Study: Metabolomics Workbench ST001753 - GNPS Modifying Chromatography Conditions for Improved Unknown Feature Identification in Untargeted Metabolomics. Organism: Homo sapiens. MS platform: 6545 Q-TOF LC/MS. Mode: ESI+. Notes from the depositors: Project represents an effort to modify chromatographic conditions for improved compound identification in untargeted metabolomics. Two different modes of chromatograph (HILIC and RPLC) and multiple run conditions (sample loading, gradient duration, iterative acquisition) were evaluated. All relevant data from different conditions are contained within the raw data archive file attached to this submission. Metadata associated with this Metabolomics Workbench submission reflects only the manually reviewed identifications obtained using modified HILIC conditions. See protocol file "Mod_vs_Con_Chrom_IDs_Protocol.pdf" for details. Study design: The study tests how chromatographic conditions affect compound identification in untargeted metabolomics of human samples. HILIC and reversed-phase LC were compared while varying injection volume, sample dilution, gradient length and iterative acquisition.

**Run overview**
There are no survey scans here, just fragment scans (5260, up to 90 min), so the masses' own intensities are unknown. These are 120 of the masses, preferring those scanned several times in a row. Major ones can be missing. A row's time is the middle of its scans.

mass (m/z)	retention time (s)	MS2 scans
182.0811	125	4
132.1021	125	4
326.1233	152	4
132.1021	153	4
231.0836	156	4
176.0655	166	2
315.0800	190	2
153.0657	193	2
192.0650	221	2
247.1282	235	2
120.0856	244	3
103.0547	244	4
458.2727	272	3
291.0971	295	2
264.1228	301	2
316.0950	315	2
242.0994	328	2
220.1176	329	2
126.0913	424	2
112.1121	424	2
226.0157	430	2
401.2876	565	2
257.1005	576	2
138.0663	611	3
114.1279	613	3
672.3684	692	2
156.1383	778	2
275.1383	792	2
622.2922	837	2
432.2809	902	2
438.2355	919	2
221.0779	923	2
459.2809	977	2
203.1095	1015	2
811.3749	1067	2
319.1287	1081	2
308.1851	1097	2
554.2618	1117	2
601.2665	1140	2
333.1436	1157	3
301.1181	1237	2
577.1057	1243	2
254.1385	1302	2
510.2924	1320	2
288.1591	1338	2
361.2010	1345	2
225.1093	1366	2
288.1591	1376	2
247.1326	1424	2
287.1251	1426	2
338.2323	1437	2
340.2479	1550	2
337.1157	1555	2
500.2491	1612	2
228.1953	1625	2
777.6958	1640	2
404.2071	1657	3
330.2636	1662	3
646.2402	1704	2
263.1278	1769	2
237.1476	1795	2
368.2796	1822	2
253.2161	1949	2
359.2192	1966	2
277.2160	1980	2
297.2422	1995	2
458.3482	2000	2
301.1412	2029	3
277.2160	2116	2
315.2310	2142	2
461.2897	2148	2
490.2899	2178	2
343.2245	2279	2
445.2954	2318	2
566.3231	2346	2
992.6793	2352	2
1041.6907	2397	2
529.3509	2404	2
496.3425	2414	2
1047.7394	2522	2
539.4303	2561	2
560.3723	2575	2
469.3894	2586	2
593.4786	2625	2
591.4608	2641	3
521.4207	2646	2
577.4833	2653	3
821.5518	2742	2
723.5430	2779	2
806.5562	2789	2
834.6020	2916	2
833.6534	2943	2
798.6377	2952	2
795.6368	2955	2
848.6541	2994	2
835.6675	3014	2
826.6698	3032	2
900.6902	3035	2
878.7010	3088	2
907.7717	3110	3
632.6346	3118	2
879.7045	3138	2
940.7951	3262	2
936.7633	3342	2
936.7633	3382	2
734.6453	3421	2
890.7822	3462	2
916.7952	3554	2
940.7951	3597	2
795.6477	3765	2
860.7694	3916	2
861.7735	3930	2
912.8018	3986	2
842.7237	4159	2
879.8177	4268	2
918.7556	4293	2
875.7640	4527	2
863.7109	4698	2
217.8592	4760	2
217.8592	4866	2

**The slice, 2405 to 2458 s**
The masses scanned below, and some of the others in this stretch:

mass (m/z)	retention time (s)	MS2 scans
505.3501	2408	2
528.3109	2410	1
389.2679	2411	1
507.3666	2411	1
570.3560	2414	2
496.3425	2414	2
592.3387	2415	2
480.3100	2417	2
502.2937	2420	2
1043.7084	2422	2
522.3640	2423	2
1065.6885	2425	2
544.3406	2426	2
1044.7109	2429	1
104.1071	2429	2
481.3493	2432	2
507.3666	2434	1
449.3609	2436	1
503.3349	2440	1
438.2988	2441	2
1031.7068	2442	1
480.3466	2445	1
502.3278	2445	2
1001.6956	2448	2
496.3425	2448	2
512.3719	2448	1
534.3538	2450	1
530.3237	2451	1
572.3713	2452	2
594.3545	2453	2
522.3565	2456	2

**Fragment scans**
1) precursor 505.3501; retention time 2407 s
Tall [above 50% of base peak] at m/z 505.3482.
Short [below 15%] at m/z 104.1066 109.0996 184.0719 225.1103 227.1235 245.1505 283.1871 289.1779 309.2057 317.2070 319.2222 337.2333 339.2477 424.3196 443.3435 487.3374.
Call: Tentative composition C28H50NaO6+.
Peaks:
- m/z 505.3482 C28H50NaO6+ precursor
- m/z 487.3374 C28H48NaO5+
- m/z 337.2333 C18H34NaO4+
- m/z 319.2222 C18H32NaO3+
- m/z 317.2070 C18H30NaO3+
- m/z 309.2057 C18H29O4+
- m/z 289.1779 C16H26NaO3+
- m/z 283.1871 C14H28NaO4+
- m/z 245.1505 C14H22NaO2+
- m/z 225.1103 C10H18NaO4+

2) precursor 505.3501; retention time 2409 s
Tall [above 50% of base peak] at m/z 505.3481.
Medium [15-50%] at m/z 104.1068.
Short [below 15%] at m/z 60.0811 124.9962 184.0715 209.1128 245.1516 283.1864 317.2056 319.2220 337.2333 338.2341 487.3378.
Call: Tentative composition C28H50NaO6+. This scan alone may not settle the call.

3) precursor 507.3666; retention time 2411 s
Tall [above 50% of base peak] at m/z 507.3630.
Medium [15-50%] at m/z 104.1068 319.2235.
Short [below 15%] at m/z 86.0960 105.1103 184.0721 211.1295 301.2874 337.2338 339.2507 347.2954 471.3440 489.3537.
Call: Likely formula C28H52O6 ([M+Na]+, ion C28H52NaO6+).

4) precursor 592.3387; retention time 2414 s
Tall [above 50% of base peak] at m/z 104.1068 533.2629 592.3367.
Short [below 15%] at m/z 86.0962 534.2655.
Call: A weak lead: LPC 22:5, C30H52NO7P, [M+Na]+.
Peaks:
- m/z 592.3367 C30H52NNaO7P+ precursor
- m/z 533.2629 C27H43NaO7P+
- m/z 104.1068 C5H14NO+
- m/z 86.0962 C5H12N+

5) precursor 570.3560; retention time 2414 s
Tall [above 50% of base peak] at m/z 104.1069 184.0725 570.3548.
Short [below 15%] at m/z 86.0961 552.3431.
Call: Appears at about the same time as scan 4, and the two masses fit one molecule, C30H52NO7P, as [M+Na]+ there and [M+H]+ here. lysophosphatidylcholine; LPC 22:5; C30H52NO7P; [M+H]+.
Peaks:
- m/z 570.3548 C30H53NO7P+ precursor
- m/z 552.3431 C30H51NO6P+
- m/z 184.0725 C5H15NO4P+
- m/z 104.1069 C5H14NO+
- m/z 86.0961 C5H12N+

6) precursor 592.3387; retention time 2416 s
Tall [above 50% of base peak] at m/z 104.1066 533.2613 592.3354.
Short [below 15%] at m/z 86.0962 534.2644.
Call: Elutes with scan 5, and the two masses fit one molecule, C30H52NO7P, as [M+H]+ there and [M+Na]+ here. A weak lead: LPC 22:5, C30H52NO7P, [M+Na]+.
Peaks:
- m/z 592.3354 C30H52NNaO7P+ precursor
- m/z 533.2613 C27H43NaO7P+
- m/z 104.1066 C5H14NO+
- m/z 86.0962 C5H12N+

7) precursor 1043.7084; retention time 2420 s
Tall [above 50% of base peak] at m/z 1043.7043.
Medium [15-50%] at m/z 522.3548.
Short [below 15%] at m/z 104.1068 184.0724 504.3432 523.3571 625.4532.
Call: Composition C52H105N2O14P2+; not identified further.

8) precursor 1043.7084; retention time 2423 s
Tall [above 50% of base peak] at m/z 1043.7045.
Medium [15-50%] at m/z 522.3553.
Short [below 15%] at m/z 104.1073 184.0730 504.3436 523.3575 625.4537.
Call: Composition C52H105N2O14P2+; not identified further.

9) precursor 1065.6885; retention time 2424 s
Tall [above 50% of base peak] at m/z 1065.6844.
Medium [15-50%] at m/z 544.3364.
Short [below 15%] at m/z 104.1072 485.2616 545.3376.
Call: Composition C52H104N2NaO14P2+; not identified further.

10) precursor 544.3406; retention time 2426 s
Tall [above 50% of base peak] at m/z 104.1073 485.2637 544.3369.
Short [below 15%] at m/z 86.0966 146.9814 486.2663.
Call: C26H52NO7P, seen as [M+Na]+: LPC 18:1. The chain is known only by its carbons and double bonds. (lysophosphatidylcholine).
Peaks:
- m/z 544.3369 C26H52NNaO7P+ precursor
- m/z 485.2637 C23H43NaO7P+
- m/z 146.9814 C2H5NaO4P+
- m/z 104.1073 C5H14NO+
- m/z 86.0966 C5H12N+

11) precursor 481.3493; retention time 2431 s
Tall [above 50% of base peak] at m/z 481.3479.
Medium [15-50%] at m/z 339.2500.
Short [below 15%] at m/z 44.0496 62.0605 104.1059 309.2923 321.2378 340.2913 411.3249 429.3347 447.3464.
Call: Small ions: 62.0605 C2H8NO+, 44.0496 C2H6N+.

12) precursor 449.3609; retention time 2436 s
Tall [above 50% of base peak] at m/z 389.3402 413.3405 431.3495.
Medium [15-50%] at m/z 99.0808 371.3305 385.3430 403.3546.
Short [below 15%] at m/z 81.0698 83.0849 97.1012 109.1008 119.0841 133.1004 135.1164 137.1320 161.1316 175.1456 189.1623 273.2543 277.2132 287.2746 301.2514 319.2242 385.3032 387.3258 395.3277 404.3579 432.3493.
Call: Tentative composition C28H49O4+.
Peaks:
- m/z 431.3495 C28H47O3+
- m/z 413.3405 C28H45O2+
- m/z 403.3546 C27H47O2+
- m/z 389.3402 C26H45O2+
- m/z 387.3258 C26H43O2+
- m/z 371.3305 C26H43O+
- m/z 301.2514 C21H33O+
- m/z 161.1316 C12H17+
- m/z 137.1320 C10H17+
- m/z 135.1164 C10H15+
- m/z 133.1004 C10H13+
- m/z 109.1008 C8H13+
- m/z 99.0808 C6H11O+
- m/z 97.1012 C7H13+
- m/z 83.0849 C6H11+
- m/z 81.0698 C6H9+

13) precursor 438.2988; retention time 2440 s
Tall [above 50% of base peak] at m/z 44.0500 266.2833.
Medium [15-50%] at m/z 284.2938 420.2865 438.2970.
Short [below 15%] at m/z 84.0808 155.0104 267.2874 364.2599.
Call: Level 3: C21H44NO6P | [M+H]+ | LPE O-16:1 or isomer.
Peaks:
- m/z 438.2970 C21H45NO6P+ precursor
- m/z 420.2865 C21H43NO5P+
- m/z 364.2599 C18H39NO4P+
- m/z 284.2938 C18H38NO+
- m/z 266.2833 C18H36N+
- m/z 155.0104 C3H8O5P+
- m/z 84.0808 C5H10N+

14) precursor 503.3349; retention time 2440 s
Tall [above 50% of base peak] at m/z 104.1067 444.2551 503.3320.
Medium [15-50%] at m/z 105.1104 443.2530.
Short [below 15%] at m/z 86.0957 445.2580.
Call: Small ions: 104.1067 C5H14NO+, 86.0957 C5H12N+. Possible markers: 104.1067 (choline), 86.0957 (leucine or isoleucine immonium).

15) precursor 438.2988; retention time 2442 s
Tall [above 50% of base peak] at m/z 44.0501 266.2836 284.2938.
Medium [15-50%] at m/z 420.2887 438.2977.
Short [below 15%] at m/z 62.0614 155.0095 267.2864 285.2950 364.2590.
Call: Likely the lipid LPE O-16:1 (C21H44NO6P, [M+H]+).
Peaks:
- m/z 438.2977 C21H45NO6P+ precursor
- m/z 364.2590 C18H39NO4P+
- m/z 284.2938 C18H38NO+
- m/z 266.2836 C18H36N+
- m/z 155.0095 C3H8O5P+
- m/z 44.0501 C2H6N+

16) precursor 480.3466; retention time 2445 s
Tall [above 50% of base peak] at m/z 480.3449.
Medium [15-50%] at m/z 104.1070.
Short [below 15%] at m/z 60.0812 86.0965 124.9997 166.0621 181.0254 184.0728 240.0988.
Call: Tentative composition C24H51NO6P+. This scan alone may not settle the call.
Peaks:
- m/z 480.3449 C24H51NO6P+ precursor
- m/z 240.0988 C8H19NO5P+
- m/z 184.0728 C5H15NO4P+
- m/z 181.0254 C5H10O5P+
- m/z 166.0621 C5H13NO3P+
- m/z 124.9997 C2H6O4P+
- m/z 104.1070 C5H14NO+
- m/z 86.0965 C5H12N+
- m/z 60.0812 C3H10N+

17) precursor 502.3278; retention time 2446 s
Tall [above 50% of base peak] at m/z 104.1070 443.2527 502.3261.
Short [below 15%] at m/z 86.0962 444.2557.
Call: Composition C24H50NNaO6P+; not identified further. Class: Glycerophospholipids.
Peaks:
- m/z 502.3261 C24H50NNaO6P+ precursor
- m/z 443.2527 C21H41NaO6P+
- m/z 104.1070 C5H14NO+
- m/z 86.0962 C5H12N+

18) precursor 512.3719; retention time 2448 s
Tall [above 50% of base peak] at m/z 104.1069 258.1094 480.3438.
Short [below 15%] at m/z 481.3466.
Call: Likely formula C25H54NO7P ([M+H]+, ion C25H55NO7P+).
Peaks:
- m/z 480.3438 C24H51NO6P+
- m/z 258.1094 C8H21NO6P+
- m/z 104.1069 C5H14NO+
Ranked candidates for C25H54NO7P [M+H]+:
- 1-O-(2-methoxyhexadecyl)-glycerol-3-phosphocholine, CCCCCCCCCCCCCCC(COCC(O)COP(=O)([O-])OCC[N+](C)(C)C)OC (0.23)
- CCCCCCCCCCCCCCCC(OC)OCC(O)COP(=O)([O-])OCC[N+](C)(C)C (in silico) (0.13)
- none of these (0.64)

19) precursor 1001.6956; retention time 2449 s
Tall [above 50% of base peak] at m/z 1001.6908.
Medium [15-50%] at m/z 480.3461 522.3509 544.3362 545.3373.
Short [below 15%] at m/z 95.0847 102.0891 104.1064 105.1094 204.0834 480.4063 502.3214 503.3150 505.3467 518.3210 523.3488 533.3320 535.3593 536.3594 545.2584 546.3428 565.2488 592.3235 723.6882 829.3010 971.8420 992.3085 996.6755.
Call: Small ions: 104.1064 C5H14NO+, 95.0847 C7H11+. Possible markers: 104.1064 (choline).

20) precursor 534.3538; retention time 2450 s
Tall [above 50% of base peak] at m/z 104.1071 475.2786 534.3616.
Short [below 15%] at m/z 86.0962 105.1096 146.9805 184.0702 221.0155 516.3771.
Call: Appears at about the same time as scan 18, and together they fit one molecule, C25H54NO7P, as [M+H]+ there and [M+Na]+ here. Going by this scan only: Neutral losses: C3H9N to 475.2786. Small ions: 104.1071 C5H14NO+, 86.0962 C5H12N+. Possible markers: 104.1071 (choline).

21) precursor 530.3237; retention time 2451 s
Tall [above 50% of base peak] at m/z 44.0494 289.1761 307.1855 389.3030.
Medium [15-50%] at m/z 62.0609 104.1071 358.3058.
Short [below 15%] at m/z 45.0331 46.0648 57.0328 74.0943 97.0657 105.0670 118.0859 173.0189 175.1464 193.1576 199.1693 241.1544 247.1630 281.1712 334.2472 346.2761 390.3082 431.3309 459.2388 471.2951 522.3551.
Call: LPE 22:4, C27H48NO7P, [M+H]+; lysophosphatidylethanolamine by its class-specific fragments.
Peaks:
- m/z 389.3030 C25H41O3+
- m/z 199.1693 C12H23O2+
- m/z 193.1576 C13H21O+
- m/z 118.0859 C5H12NO2+
- m/z 62.0609 C2H8NO+
- m/z 57.0328 C3H5O+
- m/z 46.0648 C2H8N+
- m/z 45.0331 C2H5O+
- m/z 44.0494 C2H6N+

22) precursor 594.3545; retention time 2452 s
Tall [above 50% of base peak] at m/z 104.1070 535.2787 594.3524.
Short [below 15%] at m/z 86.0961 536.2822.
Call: A weak lead: LPC 22:4, C30H54NO7P, [M+Na]+.
Peaks:
- m/z 594.3524 C30H54NNaO7P+ precursor
- m/z 535.2787 C27H45NaO7P+
- m/z 104.1070 C5H14NO+
- m/z 86.0961 C5H12N+

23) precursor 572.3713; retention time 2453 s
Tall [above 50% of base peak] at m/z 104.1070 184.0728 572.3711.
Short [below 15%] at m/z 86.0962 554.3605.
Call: Comes out with scan 22, and the two masses fit one molecule, C30H54NO7P, as [M+Na]+ there and [M+H]+ here. lysophosphatidylcholine; LPC 22:4; C30H54NO7P; [M+H]+.
Peaks:
- m/z 572.3711 C30H55NO7P+ precursor
- m/z 554.3605 C30H53NO6P+
- m/z 184.0728 C5H15NO4P+
- m/z 104.1070 C5H14NO+
- m/z 86.0962 C5H12N+

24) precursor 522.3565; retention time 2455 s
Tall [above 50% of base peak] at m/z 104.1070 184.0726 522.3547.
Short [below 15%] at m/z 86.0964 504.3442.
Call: LPC 18:1, C26H52NO7P, [M+H]+; lysophosphatidylcholine by its class-specific fragments.
Peaks:
- m/z 522.3547 C26H53NO7P+ precursor
- m/z 504.3442 C26H51NO6P+
- m/z 184.0726 C5H15NO4P+
- m/z 104.1070 C5H14NO+
- m/z 86.0964 C5H12N+

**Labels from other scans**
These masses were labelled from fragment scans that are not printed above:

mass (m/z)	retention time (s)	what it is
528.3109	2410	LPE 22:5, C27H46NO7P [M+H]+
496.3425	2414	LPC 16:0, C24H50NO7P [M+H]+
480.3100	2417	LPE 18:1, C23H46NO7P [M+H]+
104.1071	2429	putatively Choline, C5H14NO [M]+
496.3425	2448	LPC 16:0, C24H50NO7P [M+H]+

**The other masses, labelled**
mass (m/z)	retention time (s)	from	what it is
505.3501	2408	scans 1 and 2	tentatively C28H50NaO6+
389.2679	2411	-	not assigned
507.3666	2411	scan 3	probably C28H52O6 [M+Na]+
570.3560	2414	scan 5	LPC 22:5, C30H52NO7P [M+H]+
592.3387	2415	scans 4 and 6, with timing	probably [M+Na]+ of the molecule that gives 570.3560 (LPC 22:5)
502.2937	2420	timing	probably [M+Na]+ of the molecule that gives 480.3100 (LPE 18:1)
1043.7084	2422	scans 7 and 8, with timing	probably [2M+H]+ of the molecule that gives 544.3406 (putatively LPC 18:1)
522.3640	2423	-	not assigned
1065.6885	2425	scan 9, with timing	probably [2M+Na]+ of the molecule that gives 544.3406 (putatively LPC 18:1)
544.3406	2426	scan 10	putatively LPC 18:1, C26H52NO7P [M+Na]+
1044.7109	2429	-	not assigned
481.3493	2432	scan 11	not assigned
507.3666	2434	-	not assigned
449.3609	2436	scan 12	tentatively C28H49O4+
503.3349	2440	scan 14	not assigned
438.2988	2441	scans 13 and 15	likely LPE O-16:1, C21H44NO6P [M+H]+
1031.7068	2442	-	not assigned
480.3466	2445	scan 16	tentatively C24H51NO6P+
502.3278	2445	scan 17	C24H50NNaO6P+
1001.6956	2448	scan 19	not assigned
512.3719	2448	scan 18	probably C25H54NO7P [M+H]+
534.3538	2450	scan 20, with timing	probably [M+Na]+ of the molecule that gives 512.3719 (C25H54NO7P)
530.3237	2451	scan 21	LPE 22:4, C27H48NO7P [M+H]+
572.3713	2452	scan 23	LPC 22:4, C30H54NO7P [M+H]+
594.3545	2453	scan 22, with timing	probably [M+Na]+ of the molecule that gives 572.3713 (LPC 22:4)
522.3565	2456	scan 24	LPC 18:1, C26H52NO7P [M+H]+

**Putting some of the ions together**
- At 2414 s, 2 masses probably come from one molecule, LPC 22:5 (C30H52NO7P): 570.3560 [M+H]+ and 592.3387 [M+Na]+.
- At 2417 s, 2 masses probably come from one molecule, LPE 18:1 (C23H46NO7P): 480.3100 [M+H]+ and 502.2937 [M+Na]+.
- At 2426 s, 3 masses probably come from one molecule, putatively LPC 18:1 (C26H52NO7P): 544.3406 [M+Na]+, 1043.7084 [2M+H]+ and 1065.6885 [2M+Na]+.
- At 2448 s, 2 masses probably come from one molecule, C25H54NO7P: 512.3719 [M+H]+ and 534.3538 [M+Na]+.
- At 2452 s, 2 masses probably come from one molecule, LPC 22:4 (C30H54NO7P): 572.3713 [M+H]+ and 594.3545 [M+Na]+.